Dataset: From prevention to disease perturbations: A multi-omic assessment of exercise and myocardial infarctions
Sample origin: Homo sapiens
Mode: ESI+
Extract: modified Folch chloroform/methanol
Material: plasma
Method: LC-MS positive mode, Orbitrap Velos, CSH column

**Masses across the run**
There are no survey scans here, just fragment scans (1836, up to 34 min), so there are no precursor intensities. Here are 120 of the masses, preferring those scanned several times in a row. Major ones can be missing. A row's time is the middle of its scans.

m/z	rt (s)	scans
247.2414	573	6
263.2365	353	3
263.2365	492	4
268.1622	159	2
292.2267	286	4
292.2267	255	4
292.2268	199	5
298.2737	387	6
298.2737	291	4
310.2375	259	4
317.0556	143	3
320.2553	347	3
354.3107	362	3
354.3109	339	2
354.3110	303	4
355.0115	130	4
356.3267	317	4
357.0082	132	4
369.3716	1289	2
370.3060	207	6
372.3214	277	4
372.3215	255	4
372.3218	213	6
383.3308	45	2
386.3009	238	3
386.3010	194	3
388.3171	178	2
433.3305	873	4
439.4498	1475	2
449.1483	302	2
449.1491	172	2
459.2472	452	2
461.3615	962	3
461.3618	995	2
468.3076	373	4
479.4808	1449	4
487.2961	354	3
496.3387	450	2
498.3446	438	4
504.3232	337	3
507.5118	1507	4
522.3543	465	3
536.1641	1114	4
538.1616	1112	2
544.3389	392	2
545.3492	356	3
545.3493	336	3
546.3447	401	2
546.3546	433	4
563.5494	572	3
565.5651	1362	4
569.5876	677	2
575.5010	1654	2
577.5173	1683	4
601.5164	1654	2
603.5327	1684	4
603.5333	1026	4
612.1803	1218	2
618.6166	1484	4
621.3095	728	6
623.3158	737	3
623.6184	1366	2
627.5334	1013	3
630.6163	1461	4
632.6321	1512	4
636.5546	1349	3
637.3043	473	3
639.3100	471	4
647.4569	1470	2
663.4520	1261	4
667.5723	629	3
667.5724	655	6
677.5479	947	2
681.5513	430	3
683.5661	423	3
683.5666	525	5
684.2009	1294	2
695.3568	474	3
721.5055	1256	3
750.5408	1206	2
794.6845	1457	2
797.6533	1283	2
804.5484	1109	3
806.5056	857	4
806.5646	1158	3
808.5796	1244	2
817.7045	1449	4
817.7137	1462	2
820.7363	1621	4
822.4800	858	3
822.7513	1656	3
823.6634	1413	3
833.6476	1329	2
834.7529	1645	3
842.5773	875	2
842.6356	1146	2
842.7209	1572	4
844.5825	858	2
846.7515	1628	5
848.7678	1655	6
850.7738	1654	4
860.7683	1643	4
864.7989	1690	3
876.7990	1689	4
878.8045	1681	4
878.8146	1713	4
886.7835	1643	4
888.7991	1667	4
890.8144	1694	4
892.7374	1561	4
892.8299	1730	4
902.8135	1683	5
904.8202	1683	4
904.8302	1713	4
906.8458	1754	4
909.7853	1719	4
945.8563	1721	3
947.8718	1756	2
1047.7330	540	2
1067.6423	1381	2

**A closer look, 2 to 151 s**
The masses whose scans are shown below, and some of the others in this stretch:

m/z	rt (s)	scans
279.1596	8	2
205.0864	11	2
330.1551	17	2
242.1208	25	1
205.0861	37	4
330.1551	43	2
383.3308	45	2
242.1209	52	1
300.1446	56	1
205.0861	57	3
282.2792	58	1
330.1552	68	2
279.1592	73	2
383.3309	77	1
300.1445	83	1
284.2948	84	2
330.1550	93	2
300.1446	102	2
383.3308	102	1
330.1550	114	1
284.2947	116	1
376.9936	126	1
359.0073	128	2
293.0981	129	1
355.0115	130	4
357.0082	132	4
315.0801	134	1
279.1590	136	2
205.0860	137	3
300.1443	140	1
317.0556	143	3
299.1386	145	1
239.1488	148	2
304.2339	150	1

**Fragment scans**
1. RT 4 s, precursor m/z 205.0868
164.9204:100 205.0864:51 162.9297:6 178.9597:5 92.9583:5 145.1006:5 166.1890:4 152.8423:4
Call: Likely inorganic or metal-containing ion.

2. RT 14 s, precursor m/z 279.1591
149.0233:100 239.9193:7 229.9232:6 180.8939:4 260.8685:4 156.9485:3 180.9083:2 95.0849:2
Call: Ion C16H23O4+, likely [M+H]+ of C16H22O4; structure open. Class: Benzene and substituted derivatives.
Annotated peaks: 149.0233 = C8H5O3+ (loss of C8H18O)

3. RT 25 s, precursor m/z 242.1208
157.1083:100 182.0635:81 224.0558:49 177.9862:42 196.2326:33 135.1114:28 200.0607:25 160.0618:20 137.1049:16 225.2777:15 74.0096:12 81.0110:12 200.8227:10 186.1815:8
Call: Small ions: 157.1083 C6H13N4O+. No confident formula. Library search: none.

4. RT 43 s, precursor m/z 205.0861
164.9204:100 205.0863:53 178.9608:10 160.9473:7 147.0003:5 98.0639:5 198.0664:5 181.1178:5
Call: Ion formula probably C12H13O3+. A better scan would help confirm this.

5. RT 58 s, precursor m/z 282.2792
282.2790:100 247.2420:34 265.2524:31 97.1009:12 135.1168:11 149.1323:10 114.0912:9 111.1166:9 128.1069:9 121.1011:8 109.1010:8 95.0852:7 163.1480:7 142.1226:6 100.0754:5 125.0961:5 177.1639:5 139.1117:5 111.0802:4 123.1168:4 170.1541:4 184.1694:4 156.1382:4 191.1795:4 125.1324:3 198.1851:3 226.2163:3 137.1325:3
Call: Tentatively the lipid FA 18:1 amide (C18H35NO, [M+H]+).
Annotated peaks: 282.2790 = C18H36NO+ precursor; 265.2524 = C18H33O+ (loss of NH3); 247.2420 = C18H31+ (loss of H2O + NH3); 226.2163 = C14H28NO+ (loss of C4H8); 198.1851 = C12H24NO+ (loss of C6H12); 184.1694 = C11H22NO+ (loss of C7H14); 170.1541 = C10H20NO+ (loss of C8H16); 156.1382 = C9H18NO+ (loss of C9H18); 149.1323 = C11H17+; 142.1226 = C8H16NO+ (loss of C10H20); 139.1117 = C9H15O+ (loss of C9H21N); 137.1325 = C10H17+ (loss of C8H19NO); 135.1168 = C10H15+; 128.1069 = C7H14NO+ (loss of C11H22); 125.1324 = C9H17+ (loss of C9H19NO); 125.0961 = C8H13O+ (loss of C10H23N); 123.1168 = C9H15+ (loss of C9H21NO); 121.1011 = C9H13+; 114.0912 = C6H12NO+ (loss of C12H24); 111.1166 = C8H15+ (loss of C10H21NO); 111.0802 = C7H11O+ (loss of C11H25N); 109.1010 = C8H13+ (loss of C10H23NO); 100.0754 = C5H10NO+ (loss of C13H26); 97.1009 = C7H13+ (loss of C11H23NO); 95.0852 = C7H11+ (loss of C11H25NO)

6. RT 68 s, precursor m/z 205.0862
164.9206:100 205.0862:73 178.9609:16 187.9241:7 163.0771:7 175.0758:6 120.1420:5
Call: Ion formula probably C12H13O3+. A better scan would help confirm this.

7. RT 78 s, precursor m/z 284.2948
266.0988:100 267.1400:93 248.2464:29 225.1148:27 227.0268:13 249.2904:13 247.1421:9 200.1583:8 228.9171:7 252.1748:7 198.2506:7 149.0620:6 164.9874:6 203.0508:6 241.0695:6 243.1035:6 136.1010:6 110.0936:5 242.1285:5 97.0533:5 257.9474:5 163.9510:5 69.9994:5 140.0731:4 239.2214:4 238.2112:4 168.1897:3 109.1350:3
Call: Ion formula probably C18H38NO+. A better scan would help confirm this.

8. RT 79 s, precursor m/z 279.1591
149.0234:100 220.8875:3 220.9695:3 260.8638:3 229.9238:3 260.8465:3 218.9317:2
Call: Candidate ion formulas, none certain: C16H23O4+, score 0.13. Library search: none.

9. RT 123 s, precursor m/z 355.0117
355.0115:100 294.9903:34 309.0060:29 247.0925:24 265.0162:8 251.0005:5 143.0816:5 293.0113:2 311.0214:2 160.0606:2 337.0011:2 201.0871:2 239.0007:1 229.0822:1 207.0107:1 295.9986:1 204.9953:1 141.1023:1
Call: Losses from the precursor: CH2O2 to 309.0060, C2H4O2 to 294.9903. Small ions: 143.0816 C6H11N2O2+. No confident formula. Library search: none.

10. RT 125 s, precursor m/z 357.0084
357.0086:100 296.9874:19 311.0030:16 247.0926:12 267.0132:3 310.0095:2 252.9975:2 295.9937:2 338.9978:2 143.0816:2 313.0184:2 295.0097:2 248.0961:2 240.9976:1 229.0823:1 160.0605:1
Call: Losses from the precursor: CH2O2 to 311.0030, C2H4O2 to 296.9874. Small ions: 143.0816 C6H11N2O2+. No confident formula. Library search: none.

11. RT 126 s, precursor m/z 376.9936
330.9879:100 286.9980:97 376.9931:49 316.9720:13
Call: Losses from the precursor: CH2O2 to 330.9879. Candidate ion formulas, none certain: C13H11Cl2N2O7+, score 0.46. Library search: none.

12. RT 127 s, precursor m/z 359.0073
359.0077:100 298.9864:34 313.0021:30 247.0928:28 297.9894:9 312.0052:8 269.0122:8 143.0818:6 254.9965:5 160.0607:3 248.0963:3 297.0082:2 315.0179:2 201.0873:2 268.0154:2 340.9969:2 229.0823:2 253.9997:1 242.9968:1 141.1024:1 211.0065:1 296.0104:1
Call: Losses from the precursor: CH2O2 to 313.0021, C2H4O2 to 298.9864. Small ions: 143.0818 C6H11N2O2+. No confident formula. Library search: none.

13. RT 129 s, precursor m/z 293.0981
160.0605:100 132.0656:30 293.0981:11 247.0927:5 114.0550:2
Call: C10H16N2O8, seen as [M+H]+; assigned to EDTA, O=C(O)CN(CCN(CC(=O)O)CC(=O)O)CC(=O)O. Class: Carboxylic acids and derivatives.
Annotated peaks: 293.0981 = C10H17N2O8+ precursor; 247.0927 = C9H15N2O6+ (loss of CH2O2); 160.0605 = C6H10NO4+ from *CCN(CC(=O)O)CC(=O)O; 132.0656 = C5H10NO3+ (loss of C5H7NO5)
Ranked candidates for C10H16N2O8 [M+H]+: EDTA, O=C(O)CN(CCN(CC(=O)O)CC(=O)O)CC(=O)O, p=0.94; something else, p=0.06

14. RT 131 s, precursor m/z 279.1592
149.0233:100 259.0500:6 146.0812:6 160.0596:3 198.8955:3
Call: Ion C16H23O4+, likely [M+H]+ of C16H22O4; structure open.
Annotated peaks: 149.0233 = C8H5O3+ (loss of C8H18O)
Ranked candidates for C16H22O4 [M+H]+: Dibutyl phthalate, CCCCOC(=O)c1ccccc1C(=O)OCCCC, p=0.26; Diisobutyl phthalate, CC(C)COC(=O)c1ccccc1C(=O)OCC(C)C, p=0.07; MEHP, CCCCC(CC)COC(=O)c1ccccc1C(=O)O, p=0.06; Octyl hydrogen phthalate, CCCCCCCCOC(=O)c1ccccc1C(=O)O, p=0.05; something else, p=0.56

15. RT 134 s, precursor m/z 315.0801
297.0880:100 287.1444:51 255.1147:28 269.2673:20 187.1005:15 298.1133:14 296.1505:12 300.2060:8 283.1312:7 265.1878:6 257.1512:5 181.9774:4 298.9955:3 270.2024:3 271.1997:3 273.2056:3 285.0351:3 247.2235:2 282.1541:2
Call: Comes out with scan 13, and together they fit one molecule, C10H16N2O8, as [M+H]+ there and [M+Na]+ here. The ion is then C10H16N2NaO8+.

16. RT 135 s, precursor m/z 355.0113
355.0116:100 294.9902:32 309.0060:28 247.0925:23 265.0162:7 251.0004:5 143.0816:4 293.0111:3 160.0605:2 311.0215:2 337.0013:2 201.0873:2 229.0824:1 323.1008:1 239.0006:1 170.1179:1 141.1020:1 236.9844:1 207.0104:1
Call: Losses from the precursor: CH2O2 to 309.0060, C2H4O2 to 294.9902. Small ions: 143.0816 C6H11N2O2+. No confident formula. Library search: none.

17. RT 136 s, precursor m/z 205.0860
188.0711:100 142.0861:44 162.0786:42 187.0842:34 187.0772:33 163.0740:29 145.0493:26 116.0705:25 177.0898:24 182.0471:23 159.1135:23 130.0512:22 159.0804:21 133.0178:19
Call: Ion formula probably C12H13O3+. A better scan would help confirm this.

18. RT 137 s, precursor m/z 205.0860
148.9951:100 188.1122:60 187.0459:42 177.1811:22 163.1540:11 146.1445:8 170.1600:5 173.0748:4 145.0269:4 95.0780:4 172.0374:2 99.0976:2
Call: Ion formula probably C12H13O3+. A better scan would help confirm this. Some main peaks are unassigned, so the spectrum may be mixed.

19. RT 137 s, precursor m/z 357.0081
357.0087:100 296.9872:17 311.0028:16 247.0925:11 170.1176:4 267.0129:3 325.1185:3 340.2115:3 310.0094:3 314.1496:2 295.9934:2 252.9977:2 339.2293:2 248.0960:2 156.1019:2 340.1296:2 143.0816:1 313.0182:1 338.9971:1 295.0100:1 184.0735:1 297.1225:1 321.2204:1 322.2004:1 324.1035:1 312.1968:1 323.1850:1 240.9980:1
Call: Losses from the precursor: CH2O2 to 311.0028, C2H4O2 to 296.9872. Small ions: 156.1019 C8H14NO2+, 143.0816 C6H11N2O2+. No confident formula. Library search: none.

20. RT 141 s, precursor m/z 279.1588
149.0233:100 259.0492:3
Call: Ion C16H23O4+, likely [M+H]+ of C16H22O4; structure open. Class: Benzene and substituted derivatives.
Annotated peaks: 149.0233 = C8H5O3+ (loss of C8H18O)
Ranked candidates for C16H22O4 [M+H]+: Dibutyl phthalate, CCCCOC(=O)c1ccccc1C(=O)OCCCC, p=0.27; Diisobutyl phthalate, CC(C)COC(=O)c1ccccc1C(=O)OCC(C)C, p=0.07; Octyl hydrogen phthalate, CCCCCCCCOC(=O)c1ccccc1C(=O)O, p=0.06; something else, p=0.60

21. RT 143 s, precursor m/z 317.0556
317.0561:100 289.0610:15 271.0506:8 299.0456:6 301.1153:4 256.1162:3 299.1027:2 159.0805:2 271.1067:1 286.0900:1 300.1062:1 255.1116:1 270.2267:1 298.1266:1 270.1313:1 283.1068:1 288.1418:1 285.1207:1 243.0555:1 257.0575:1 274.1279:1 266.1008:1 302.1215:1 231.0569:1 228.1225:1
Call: Losses from the precursor: H2O to 299.0456, CO to 289.0610, CH2O2 to 271.0506. Candidate ion formulas, none certain: C13H14N2NaO4S+, score 0.11. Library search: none.

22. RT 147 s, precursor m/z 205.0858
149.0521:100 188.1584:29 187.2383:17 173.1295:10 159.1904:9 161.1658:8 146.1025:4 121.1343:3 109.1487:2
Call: Ion formula probably C12H13O3+. A better scan would help confirm this. Some main peaks are unassigned, so the spectrum may be mixed.

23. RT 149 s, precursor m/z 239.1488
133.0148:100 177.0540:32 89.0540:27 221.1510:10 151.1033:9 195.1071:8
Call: Ion formula C10H23O6+; adduct and structure open. A better scan would help confirm this. Some main peaks are unassigned, so the spectrum may be mixed.

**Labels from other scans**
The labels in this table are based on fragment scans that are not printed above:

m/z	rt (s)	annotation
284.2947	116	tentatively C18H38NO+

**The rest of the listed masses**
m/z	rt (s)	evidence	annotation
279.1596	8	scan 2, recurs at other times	probably C16H22O4 [M+H]+ (perhaps background, or a peak's tail)
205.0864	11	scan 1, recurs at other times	probably an inorganic or metal-containing ion (perhaps background, or a peak's tail)
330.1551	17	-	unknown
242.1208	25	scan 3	unknown
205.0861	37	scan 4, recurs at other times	tentatively C12H13O3+ (perhaps background, or a peak's tail)
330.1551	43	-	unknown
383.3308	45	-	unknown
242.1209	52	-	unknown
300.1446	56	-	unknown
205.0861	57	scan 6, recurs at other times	tentatively C12H13O3+ (perhaps background, or a peak's tail)
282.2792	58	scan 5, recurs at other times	tentatively FA 18:1 amide, C18H35NO [M+H]+, usually a lab contaminant (perhaps background, or a peak's tail)
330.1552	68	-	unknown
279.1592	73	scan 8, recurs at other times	unknown (perhaps background, or a peak's tail)
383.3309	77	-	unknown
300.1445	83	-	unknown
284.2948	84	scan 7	tentatively C18H38NO+
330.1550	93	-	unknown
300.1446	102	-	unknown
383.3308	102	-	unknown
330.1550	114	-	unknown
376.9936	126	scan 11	unknown
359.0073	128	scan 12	unknown
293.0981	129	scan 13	EDTA, C10H16N2O8 [M+H]+, usually a lab contaminant
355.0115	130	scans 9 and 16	unknown
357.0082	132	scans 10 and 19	unknown
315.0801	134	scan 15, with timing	probably [M+Na]+ of the molecule that gives 293.0981 (EDTA), usually a lab contaminant
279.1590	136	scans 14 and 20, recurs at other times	probably C16H22O4 [M+H]+ (perhaps background, or a peak's tail)
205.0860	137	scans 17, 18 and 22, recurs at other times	tentatively C12H13O3+ (perhaps background, or a peak's tail)
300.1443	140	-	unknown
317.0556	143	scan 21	unknown
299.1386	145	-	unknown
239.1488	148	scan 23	probably C10H23O6+ (the spectrum may be mixed)
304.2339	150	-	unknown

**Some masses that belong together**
- At 129 s, 2 masses probably come from one molecule, EDTA (C10H16N2O8), usually a lab contaminant: 293.0981 [M+H]+ and 315.0801 [M+Na]+.